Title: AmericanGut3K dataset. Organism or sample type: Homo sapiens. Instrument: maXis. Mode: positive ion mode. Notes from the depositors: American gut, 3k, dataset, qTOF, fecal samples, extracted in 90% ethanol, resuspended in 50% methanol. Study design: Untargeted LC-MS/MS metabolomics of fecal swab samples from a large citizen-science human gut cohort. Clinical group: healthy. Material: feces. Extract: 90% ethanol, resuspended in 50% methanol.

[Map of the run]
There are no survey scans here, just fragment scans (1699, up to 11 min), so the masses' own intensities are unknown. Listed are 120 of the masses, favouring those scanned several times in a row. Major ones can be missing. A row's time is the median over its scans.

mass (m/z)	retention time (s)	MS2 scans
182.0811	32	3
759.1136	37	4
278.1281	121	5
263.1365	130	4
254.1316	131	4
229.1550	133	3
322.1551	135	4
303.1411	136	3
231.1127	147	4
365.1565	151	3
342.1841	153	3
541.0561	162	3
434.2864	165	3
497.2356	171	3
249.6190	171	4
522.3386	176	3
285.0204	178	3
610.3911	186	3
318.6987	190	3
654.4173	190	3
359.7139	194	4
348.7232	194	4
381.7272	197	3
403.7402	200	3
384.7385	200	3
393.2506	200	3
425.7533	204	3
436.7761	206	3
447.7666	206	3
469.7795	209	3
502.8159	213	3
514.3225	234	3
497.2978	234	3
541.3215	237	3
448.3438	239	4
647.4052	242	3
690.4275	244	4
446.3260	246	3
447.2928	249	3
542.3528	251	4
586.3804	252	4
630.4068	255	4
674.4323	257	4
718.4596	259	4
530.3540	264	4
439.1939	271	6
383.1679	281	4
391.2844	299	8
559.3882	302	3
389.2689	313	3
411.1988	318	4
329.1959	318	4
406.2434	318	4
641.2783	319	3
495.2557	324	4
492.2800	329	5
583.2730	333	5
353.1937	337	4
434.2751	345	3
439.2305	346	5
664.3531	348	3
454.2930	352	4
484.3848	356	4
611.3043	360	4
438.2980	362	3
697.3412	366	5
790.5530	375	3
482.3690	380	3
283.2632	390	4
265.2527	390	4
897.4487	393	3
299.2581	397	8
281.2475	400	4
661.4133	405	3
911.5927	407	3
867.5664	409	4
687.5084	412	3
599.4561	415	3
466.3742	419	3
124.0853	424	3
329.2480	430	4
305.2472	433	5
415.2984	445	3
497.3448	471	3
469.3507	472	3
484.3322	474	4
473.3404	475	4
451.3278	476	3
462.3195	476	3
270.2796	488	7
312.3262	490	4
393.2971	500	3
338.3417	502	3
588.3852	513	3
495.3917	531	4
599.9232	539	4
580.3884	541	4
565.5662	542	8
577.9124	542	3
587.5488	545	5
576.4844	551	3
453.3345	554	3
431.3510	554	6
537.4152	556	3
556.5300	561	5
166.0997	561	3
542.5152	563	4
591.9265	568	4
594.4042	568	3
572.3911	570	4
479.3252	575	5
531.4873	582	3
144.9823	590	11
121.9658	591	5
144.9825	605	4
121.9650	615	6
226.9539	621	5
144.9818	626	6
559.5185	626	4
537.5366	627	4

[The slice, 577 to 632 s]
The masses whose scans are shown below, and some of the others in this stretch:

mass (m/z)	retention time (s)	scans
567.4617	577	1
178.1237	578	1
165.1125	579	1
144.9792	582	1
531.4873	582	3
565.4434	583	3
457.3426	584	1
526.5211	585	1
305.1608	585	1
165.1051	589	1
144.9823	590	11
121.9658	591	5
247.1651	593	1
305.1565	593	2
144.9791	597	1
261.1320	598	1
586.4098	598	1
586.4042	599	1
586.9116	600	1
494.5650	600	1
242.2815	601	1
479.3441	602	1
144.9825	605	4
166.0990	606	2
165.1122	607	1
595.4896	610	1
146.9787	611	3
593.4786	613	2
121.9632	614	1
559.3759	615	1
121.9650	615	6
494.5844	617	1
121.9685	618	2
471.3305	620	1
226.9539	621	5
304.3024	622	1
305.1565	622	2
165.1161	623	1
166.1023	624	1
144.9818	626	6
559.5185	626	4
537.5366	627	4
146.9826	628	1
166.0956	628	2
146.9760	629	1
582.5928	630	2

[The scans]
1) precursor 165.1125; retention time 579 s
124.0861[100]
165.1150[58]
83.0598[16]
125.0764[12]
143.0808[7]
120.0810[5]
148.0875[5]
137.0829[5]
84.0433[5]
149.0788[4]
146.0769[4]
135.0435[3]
Ranked ion formulas (unconfirmed): C8H13N4+, score 0.85. Under C8H13N4+: fragment formulas: 148.0875 C8H10N3+, 137.0829 C6H9N4+, 124.0861 C6H10N3+, 83.0598 C4H7N2+.

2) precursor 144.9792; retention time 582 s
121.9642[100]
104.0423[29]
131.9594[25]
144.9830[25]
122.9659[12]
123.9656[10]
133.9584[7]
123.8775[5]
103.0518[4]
Likely inorganic or metal-containing ion.

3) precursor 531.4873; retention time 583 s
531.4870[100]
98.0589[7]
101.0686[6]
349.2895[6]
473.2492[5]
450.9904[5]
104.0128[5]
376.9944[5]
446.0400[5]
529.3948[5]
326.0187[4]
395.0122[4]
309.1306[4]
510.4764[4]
Best ion formula, uncertain: C32H64N2NaO2+. This ion alone may not settle the call.

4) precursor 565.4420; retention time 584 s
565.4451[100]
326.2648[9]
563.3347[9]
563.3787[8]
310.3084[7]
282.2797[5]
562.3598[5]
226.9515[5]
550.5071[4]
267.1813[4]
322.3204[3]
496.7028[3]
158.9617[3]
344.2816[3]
Best ion formula, uncertain: C32H62NaO6+. This ion alone may not settle the call.

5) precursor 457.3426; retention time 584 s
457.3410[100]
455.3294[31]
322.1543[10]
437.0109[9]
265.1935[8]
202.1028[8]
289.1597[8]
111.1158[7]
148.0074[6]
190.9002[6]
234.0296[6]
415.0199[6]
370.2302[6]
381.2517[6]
Best ion formula, uncertain: C28H45N2O3+. This scan alone may not settle the call.

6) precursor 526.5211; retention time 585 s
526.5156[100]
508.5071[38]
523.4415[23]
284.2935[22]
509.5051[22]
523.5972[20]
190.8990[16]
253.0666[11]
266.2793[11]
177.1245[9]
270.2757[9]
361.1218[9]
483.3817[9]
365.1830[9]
Tentatively the lipid Cer 33:0;O2 (C33H67NO3, [M+H]+).

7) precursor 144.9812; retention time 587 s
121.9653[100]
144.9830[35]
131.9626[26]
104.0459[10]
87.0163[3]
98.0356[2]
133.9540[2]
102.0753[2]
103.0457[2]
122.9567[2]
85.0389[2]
Best ion formula, uncertain: C2H7ClO3P+. This scan alone may not settle the call. Much of the strong signal is not assigned to this ion.

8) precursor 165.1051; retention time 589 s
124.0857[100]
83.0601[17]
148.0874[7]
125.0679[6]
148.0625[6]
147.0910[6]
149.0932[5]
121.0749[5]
Not annotated.

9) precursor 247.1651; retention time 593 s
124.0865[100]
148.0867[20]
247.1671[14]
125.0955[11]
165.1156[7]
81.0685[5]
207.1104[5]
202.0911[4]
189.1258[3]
Best ion formula, uncertain: C12H19N6+.
Peak formulas, by exact mass: 124.0865 = C6H10N3+ (C6H9N3 lost); 148.0867 = C8H10N3+ (C4H9N3 lost); 247.1671 = C12H19N6+ precursor

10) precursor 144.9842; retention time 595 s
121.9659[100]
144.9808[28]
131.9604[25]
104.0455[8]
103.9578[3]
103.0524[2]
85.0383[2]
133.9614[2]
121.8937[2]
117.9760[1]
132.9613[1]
Likely inorganic or metal-containing ion. This scan alone may not settle the call.

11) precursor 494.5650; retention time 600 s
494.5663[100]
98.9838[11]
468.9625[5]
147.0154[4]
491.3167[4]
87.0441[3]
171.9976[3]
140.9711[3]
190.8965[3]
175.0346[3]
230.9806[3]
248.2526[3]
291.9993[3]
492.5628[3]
Best ion formula, uncertain: C34H72N+. This scan alone may not settle the call.

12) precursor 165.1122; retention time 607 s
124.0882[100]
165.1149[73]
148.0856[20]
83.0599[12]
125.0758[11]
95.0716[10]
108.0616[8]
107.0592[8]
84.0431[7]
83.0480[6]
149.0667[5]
Precursor loses NH3 to 148.0856. By mass alone: 83.0599 C4H7N2+.

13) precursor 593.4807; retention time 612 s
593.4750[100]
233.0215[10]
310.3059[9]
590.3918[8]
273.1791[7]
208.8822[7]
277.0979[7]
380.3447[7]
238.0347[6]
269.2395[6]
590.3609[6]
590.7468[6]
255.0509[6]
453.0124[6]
Best ion formula, uncertain: C36H65O6+. This scan alone may not settle the call.

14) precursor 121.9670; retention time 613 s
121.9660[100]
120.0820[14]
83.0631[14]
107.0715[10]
Likely inorganic or metal-containing ion. This scan alone may not settle the call.

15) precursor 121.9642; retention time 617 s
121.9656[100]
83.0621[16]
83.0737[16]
Likely inorganic or metal-containing ion. This scan alone may not settle the call.

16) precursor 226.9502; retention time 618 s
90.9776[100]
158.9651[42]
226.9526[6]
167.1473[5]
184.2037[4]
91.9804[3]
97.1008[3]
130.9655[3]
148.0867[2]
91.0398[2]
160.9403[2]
Likely salt cluster ion. This scan alone may not settle the call.

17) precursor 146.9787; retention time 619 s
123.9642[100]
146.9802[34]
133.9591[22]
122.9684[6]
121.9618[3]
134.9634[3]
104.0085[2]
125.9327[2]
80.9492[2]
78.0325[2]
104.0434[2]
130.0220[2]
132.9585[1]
Likely inorganic or metal-containing ion.

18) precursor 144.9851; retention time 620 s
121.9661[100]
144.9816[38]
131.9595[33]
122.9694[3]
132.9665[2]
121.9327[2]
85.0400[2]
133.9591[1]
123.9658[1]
Likely inorganic or metal-containing ion. This scan alone may not settle the call.

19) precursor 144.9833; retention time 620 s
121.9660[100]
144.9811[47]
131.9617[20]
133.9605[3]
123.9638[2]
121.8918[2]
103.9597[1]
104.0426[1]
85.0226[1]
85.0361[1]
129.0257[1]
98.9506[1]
Best ion formula, uncertain: C5H2N2NaS+. This scan alone may not settle the call. Much of the strong signal is not assigned to this ion.

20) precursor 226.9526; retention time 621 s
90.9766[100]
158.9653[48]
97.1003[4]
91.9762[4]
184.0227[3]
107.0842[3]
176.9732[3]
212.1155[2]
Likely salt cluster ion. This scan alone may not settle the call.

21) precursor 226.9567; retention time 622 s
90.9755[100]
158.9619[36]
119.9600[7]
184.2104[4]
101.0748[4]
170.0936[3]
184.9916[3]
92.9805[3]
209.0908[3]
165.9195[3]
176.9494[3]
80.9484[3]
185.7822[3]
Likely inorganic or metal-containing ion. This scan alone may not settle the call.

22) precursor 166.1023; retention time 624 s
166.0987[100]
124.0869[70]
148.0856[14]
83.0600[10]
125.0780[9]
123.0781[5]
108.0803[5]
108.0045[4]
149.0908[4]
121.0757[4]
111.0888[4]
Unassigned.

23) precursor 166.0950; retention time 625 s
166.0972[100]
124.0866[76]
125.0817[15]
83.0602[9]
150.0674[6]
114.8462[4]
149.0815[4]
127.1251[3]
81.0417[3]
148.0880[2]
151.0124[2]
By mass alone: 125.0817 C5H9N4+, 83.0602 C4H7N2+.

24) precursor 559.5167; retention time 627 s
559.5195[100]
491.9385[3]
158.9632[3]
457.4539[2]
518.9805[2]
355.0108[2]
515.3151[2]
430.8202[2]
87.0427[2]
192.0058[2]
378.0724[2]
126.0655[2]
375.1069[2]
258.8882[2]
Best ion formula, uncertain: C34H68N2NaO2+. This ion alone may not settle the call.

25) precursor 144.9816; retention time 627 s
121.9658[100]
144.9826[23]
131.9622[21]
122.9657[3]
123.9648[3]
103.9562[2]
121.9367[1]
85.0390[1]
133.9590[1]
Likely inorganic or metal-containing ion.

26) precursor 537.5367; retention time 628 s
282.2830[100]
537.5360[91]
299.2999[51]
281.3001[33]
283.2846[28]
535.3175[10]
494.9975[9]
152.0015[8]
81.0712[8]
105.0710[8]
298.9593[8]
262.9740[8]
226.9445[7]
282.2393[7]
The ion is C34H69N2O2+. This scan alone may not settle the call. Much of the strong signal is not assigned to this ion.

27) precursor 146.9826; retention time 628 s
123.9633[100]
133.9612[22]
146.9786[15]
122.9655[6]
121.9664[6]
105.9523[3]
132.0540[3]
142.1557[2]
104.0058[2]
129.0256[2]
Likely inorganic or metal-containing ion.

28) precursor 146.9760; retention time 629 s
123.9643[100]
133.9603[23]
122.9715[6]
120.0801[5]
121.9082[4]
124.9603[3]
Likely inorganic or metal-containing ion.

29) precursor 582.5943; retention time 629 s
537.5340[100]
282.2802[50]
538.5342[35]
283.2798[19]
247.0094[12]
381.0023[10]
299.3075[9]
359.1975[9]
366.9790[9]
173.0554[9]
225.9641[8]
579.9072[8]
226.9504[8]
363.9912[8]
Best ion formula, uncertain: C36H76N3O2+. This scan alone may not settle the call.
Chance of each structure for C36H72N2O2 [M+NH4]+: N-[2-(hexadecanoylamino)ethyl]octadecanamide, CCCCCCCCCCCCCCCCCC(=O)NCCNC(=O)CCCCCCCCCCCCCCC (0.30); something else (0.70)
Peak formulas, by exact mass: 282.2802 = C18H36NO+; 537.5340 = C34H69N2O2+ (C2H7N lost)

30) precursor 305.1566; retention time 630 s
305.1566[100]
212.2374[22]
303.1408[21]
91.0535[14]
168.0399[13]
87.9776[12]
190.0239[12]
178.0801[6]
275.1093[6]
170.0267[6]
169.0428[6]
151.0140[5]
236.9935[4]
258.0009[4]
By mass alone: 168.0399 C6H6N3O3+, 91.0535 C7H7+. Commonly read as 91.0535 (benzyl or tropylium), though other structures fit.

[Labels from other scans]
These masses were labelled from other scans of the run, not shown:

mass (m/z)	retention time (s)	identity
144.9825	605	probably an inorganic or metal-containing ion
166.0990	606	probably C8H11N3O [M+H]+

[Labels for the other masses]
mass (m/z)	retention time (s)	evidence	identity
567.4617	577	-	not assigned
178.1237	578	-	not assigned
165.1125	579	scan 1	not assigned
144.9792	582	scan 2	probably an inorganic or metal-containing ion
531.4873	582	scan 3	tentatively C32H64N2NaO2+
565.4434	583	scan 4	tentatively C32H62NaO6+
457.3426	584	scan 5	tentatively C28H45N2O3+
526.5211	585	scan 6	tentatively Cer 33:0;O2, C33H67NO3 [M+H]+
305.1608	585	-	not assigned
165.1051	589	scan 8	not assigned
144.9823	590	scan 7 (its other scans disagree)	tentatively C2H7ClO3P+ (the spectrum may be mixed)
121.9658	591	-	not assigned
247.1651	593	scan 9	tentatively C12H19N6+
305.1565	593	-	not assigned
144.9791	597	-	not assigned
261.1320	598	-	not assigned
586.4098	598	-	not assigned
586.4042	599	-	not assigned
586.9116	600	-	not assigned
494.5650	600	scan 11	tentatively C34H72N+
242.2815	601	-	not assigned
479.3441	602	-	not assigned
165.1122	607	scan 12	not assigned
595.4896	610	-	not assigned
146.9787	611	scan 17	probably an inorganic or metal-containing ion
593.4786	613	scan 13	tentatively C36H65O6+
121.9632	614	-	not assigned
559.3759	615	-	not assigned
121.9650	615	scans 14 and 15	probably an inorganic or metal-containing ion
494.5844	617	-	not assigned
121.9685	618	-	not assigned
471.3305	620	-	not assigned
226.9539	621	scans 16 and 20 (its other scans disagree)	probably a salt cluster ion
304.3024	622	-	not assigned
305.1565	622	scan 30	not assigned
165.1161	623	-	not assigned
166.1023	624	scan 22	not assigned
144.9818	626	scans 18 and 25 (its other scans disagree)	probably an inorganic or metal-containing ion
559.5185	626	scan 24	tentatively C34H68N2NaO2+
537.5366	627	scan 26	probably C34H69N2O2+ (the spectrum may be mixed)
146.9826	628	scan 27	probably an inorganic or metal-containing ion
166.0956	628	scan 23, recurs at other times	not assigned (perhaps background, or a peak's tail)
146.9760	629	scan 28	probably an inorganic or metal-containing ion
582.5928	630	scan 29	tentatively C36H76N3O2+